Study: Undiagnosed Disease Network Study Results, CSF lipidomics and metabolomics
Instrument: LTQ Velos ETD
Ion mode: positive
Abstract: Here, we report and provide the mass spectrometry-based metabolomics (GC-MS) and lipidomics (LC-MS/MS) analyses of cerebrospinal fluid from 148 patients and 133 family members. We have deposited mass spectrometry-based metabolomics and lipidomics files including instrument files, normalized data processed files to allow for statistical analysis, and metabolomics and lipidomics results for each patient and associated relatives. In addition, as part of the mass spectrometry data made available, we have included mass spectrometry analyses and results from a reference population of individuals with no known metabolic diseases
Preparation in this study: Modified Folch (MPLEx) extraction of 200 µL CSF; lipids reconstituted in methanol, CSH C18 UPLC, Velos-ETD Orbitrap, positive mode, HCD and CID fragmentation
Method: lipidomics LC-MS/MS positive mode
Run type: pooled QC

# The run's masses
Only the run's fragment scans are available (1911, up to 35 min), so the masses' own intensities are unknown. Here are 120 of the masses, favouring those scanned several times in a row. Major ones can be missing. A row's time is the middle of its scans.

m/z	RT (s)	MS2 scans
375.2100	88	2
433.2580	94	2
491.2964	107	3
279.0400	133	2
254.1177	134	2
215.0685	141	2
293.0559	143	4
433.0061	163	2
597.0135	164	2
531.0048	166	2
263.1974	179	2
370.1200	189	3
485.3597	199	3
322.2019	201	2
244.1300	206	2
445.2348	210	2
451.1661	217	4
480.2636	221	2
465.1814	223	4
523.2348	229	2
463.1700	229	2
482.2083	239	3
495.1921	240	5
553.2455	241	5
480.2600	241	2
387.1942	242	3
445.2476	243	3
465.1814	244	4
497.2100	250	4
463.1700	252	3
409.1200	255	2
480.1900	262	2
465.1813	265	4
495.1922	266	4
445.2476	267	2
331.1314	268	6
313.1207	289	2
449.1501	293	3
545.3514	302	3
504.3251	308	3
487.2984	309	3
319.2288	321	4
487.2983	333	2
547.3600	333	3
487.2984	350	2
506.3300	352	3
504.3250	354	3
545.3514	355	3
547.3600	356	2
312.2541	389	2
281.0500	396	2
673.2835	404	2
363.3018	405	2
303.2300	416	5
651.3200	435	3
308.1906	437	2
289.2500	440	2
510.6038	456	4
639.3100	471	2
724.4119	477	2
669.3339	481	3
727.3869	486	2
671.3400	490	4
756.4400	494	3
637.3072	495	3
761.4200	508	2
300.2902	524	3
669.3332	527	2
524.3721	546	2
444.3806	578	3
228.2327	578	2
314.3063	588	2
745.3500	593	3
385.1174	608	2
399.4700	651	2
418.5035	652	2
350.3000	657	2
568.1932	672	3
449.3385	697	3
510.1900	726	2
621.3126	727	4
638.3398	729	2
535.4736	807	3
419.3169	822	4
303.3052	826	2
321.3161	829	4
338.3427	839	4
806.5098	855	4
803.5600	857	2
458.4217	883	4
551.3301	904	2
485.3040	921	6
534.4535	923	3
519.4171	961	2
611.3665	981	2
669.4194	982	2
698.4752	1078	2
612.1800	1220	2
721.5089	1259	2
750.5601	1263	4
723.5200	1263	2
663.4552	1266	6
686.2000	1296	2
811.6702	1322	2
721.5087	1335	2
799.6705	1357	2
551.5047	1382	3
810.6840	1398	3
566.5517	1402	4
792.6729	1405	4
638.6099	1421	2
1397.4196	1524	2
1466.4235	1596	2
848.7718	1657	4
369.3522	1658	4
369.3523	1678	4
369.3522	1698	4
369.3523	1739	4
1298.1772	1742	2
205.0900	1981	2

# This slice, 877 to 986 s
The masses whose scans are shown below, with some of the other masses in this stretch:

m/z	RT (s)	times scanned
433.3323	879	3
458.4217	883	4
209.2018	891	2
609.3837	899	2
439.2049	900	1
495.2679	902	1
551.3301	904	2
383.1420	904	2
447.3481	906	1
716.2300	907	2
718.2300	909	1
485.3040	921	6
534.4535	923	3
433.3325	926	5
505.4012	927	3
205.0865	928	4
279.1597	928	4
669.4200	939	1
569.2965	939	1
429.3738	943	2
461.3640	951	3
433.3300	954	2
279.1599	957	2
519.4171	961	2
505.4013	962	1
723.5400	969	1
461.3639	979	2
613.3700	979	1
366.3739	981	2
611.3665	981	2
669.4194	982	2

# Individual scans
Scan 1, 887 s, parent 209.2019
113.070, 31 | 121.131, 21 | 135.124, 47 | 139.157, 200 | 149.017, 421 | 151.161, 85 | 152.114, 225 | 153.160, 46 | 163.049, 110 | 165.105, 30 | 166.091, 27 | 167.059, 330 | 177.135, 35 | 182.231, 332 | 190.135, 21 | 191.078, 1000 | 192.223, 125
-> Likely siloxane background ion. A better scan would help confirm this. Confidence 0.91.

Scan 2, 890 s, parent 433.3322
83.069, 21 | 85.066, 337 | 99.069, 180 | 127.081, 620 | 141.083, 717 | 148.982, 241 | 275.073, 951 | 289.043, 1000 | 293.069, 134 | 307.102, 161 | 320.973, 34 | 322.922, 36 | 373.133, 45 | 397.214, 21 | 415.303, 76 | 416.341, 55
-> Tentative composition C27H45O4+. A better scan would help confirm this. Much of the strong signal is not assigned to this ion.

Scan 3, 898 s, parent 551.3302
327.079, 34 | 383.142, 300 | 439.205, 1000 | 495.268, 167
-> [M+H]+ of C34H47O4P; best candidate, uncertain: bis(2,4-ditert-butylphenyl) phenyl phosphate, CC(C)(C)c1ccc(OP(=O)(Oc2ccccc2)Oc2ccc(C(C)(C)C)cc2C(C)(C)C)c(C(C)(C)C)c1. Confidence 0.55. Class: Organic phosphoric acids and derivatives.
Ranked candidates for C34H47O4P [M+H]+: bis(2,4-ditert-butylphenyl) phenyl phosphate, CC(C)(C)c1ccc(OP(=O)(Oc2ccccc2)Oc2ccc(C(C)(C)C)cc2C(C)(C)C)c(C(C)(C)C)c1: 0.55; none of these: 0.45
Assigned peaks: 383.142 = C22H24O4P+ loss of C12H24; 439.205 = C26H32O4P+ loss of C8H16; 495.268 = C30H40O4P+ loss of C4H8

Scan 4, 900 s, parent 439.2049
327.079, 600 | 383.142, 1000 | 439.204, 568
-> C26H32O4P+; most likely C26H31O4P as [M+H]+. No structure assigned. Confidence 0.78.
Assigned peaks: 327.079 = C18H16O4P+ loss of C8H16; 383.142 = C22H24O4P+ loss of C4H8; 439.204 = C26H32O4P+ precursor

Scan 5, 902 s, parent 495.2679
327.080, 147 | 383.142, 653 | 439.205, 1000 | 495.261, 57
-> [M+H]+ of C30H39O4P; best candidate, uncertain: tris(4-tert-butylphenyl) phosphate, CC(C)(C)c1ccc(OP(=O)(Oc2ccc(C(C)(C)C)cc2)Oc2ccc(C(C)(C)C)cc2)cc1. Confidence 0.53. Class: Organic phosphoric acids and derivatives.
Ranked candidates for C30H39O4P [M+H]+: tris(4-tert-butylphenyl) phosphate, CC(C)(C)c1ccc(OP(=O)(Oc2ccc(C(C)(C)C)cc2)Oc2ccc(C(C)(C)C)cc2)cc1: 0.53; Tris(tert-butylphenyl) phosphate, CC(C)(C)c1ccccc1OP(=O)(Oc1ccccc1C(C)(C)C)Oc1ccccc1C(C)(C)C: 0.09; tris[4-(2-methylpropyl)phenyl] phosphate, CC(C)Cc1ccc(OP(=O)(Oc2ccc(CC(C)C)cc2)Oc2ccc(CC(C)C)cc2)cc1: 0.06; none of these: 0.32
Assigned peaks: 327.080 = C18H16O4P+ loss of C12H24; 383.142 = C22H24O4P+ loss of C8H16; 439.205 = C26H32O4P+ loss of C4H8

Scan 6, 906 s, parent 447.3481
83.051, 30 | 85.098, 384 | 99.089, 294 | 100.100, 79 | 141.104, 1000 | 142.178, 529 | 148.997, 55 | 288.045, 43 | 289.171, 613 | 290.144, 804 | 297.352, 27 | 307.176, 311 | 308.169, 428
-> Tentative composition C28H47O4+. A better scan would help confirm this. Much of the strong signal is not assigned to this ion.

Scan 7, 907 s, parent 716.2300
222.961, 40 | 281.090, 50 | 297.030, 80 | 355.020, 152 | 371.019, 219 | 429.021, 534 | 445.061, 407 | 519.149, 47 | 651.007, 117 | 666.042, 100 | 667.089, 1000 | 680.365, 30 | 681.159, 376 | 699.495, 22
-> Likely siloxane background ion. A better scan would help confirm this. Confidence 0.93.

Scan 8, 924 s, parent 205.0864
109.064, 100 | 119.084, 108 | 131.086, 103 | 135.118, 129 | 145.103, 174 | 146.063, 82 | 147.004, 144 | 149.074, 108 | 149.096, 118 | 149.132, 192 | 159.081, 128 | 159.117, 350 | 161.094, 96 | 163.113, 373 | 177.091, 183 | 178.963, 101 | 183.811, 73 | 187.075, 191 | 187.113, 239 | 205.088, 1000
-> Tentative composition C12H13O3+.

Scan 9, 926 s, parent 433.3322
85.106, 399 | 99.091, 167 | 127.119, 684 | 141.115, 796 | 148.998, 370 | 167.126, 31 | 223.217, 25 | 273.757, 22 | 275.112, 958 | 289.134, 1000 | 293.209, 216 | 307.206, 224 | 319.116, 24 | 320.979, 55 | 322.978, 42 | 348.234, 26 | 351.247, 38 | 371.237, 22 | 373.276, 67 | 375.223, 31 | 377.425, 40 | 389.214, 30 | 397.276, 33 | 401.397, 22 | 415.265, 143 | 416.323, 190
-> Tentative composition C27H45O4+. A better scan would help confirm this. Much of the strong signal is not assigned to this ion.

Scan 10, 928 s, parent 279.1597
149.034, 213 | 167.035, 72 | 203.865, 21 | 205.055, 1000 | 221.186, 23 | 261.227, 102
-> Ion formula C16H23O4+; adduct and structure open. A better scan would help confirm this. Much of the strong signal is not assigned to this ion.

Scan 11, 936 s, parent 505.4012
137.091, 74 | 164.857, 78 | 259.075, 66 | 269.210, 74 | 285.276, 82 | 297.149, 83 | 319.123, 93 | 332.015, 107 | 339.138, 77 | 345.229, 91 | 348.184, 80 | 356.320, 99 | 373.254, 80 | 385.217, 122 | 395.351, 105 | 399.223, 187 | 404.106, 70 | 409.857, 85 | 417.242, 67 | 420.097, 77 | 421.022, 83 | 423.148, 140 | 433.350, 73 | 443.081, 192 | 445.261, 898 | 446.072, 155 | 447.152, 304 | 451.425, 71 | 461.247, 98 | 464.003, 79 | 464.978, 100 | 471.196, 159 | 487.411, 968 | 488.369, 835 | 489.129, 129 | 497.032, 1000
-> Tentative composition C30H53N2O4+. A better scan would help confirm this. Much of the strong signal is not assigned to this ion.

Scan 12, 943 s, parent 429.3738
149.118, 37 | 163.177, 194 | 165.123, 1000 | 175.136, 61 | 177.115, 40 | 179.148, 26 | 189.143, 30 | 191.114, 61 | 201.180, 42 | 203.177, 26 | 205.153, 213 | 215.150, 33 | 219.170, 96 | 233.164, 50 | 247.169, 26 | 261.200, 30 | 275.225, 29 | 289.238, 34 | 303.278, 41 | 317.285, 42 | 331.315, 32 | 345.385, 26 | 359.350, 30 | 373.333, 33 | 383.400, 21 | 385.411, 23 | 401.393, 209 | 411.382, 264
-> Ion formula C29H49O2+; adduct and structure open. A better scan would help confirm this. Much of the strong signal is not assigned to this ion.

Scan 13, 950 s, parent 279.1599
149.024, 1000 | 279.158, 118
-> Tentatively Dibutyl phthalate, CCCCOC(=O)c1ccccc1C(=O)OCCCC or a related isomer (C16H22O4, [M+H]+). Confidence 0.52. Class: Benzene and substituted derivatives.
Assigned peaks: 149.024 = C8H5O3+ loss of C8H18O; 279.158 = C16H23O4+ precursor

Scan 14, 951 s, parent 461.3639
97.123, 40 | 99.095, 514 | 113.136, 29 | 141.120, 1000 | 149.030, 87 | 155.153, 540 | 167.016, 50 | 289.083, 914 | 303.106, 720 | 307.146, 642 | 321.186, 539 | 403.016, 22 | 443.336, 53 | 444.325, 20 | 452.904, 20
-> Tentative composition C29H49O4+. A better scan would help confirm this. Much of the strong signal is not assigned to this ion.

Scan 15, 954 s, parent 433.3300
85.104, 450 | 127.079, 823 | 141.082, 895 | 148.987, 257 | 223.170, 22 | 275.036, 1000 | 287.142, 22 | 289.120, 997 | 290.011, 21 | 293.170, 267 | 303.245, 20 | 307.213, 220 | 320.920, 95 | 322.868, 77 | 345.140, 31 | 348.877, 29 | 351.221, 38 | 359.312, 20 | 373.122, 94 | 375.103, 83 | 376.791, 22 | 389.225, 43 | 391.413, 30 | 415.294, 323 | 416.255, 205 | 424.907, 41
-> Tentative composition C27H45O4+. A better scan would help confirm this. Much of the strong signal is not assigned to this ion.

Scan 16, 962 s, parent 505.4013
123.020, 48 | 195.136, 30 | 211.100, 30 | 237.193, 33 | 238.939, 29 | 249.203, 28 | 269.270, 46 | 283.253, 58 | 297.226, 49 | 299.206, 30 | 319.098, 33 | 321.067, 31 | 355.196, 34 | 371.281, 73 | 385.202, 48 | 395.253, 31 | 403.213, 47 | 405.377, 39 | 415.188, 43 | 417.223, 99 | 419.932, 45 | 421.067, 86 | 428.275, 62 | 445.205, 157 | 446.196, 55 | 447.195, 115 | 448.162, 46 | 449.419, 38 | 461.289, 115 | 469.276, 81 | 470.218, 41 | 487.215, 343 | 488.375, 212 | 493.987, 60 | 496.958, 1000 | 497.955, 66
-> Tentative composition C30H53N2O4+. A better scan would help confirm this.

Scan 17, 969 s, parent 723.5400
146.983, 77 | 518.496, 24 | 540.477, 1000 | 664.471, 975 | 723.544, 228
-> A weak lead: SM 34:2;O2, C39H77N2O6P, [M+Na]+. Confidence 0.55.
Assigned peaks: 146.983 = C2H5NaO4P+; 664.471 = C36H68NNaO6P+ loss of C3H9N; 723.544 = C39H77N2NaO6P+ precursor

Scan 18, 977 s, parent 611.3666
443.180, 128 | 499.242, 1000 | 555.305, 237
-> Tentative composition C40H52O3P+. Confidence 0.66. Class: Benzene and substituted derivatives.
Ranked candidates for C40H51O3P [M+H]+: CC(C)(C)c1ccc(OP(Oc2ccc(-c3ccccc3)cc2)Oc2ccc(C(C)(C)C)cc2C(C)(C)C)c(C(C)(C)C)c1 (in silico): 0.10; none of these: 0.90
Assigned peaks: 443.180 = C28H28O3P+ loss of C12H24; 499.242 = C32H36O3P+ loss of C8H16; 555.305 = C36H44O3P+ loss of C4H8

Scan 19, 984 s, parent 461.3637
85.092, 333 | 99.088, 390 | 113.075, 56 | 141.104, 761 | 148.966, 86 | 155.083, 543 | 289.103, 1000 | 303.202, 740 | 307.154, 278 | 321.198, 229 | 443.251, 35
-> Tentative composition C29H49O4+. A better scan would help confirm this. Much of the strong signal is not assigned to this ion.

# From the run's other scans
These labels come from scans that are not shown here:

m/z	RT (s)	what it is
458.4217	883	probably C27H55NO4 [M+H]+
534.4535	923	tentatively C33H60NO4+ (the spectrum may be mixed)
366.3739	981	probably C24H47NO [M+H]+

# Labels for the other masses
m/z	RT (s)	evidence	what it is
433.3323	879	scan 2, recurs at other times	tentatively C27H45O4+ (the spectrum may be mixed) (perhaps background, or a peak's tail)
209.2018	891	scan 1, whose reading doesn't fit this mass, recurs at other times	not assigned (perhaps background, or a peak's tail)
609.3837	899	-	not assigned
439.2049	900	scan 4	probably C26H31O4P [M+H]+
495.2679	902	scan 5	tentatively tris(4-tert-butylphenyl) phosphate, C30H39O4P [M+H]+, usually a lab contaminant
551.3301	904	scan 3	tentatively bis(2,4-ditert-butylphenyl) phenyl phosphate, C34H47O4P [M+H]+, usually a lab contaminant
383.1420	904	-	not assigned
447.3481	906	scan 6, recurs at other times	tentatively C28H47O4+ (the spectrum may be mixed) (perhaps background, or a peak's tail)
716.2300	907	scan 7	probably a siloxane background ion
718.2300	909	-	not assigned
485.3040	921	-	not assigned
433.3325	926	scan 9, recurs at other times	tentatively C27H45O4+ (the spectrum may be mixed) (perhaps background, or a peak's tail)
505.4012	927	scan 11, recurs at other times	tentatively C30H53N2O4+ (the spectrum may be mixed) (perhaps background, or a peak's tail)
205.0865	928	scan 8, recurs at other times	tentatively C12H13O3+ (perhaps background, or a peak's tail)
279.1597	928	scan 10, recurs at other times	probably C16H23O4+ (the spectrum may be mixed) (perhaps background, or a peak's tail)
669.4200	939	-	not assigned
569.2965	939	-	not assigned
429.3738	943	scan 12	probably C29H49O2+ (the spectrum may be mixed)
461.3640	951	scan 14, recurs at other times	tentatively C29H49O4+ (the spectrum may be mixed) (perhaps background, or a peak's tail)
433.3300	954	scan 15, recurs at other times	tentatively C27H45O4+ (the spectrum may be mixed) (perhaps background, or a peak's tail)
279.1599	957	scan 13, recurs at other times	tentatively Dibutyl phthalate or an isomer, C16H22O4 [M+H]+, usually a lab contaminant (perhaps background, or a peak's tail)
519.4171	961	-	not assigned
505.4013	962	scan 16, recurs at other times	tentatively C30H53N2O4+ (perhaps background, or a peak's tail)
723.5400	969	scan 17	tentatively SM 34:2;O2, C39H77N2O6P [M+Na]+
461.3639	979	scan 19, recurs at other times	tentatively C29H49O4+ (the spectrum may be mixed) (perhaps background, or a peak's tail)
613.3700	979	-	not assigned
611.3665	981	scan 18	tentatively C40H52O3P+
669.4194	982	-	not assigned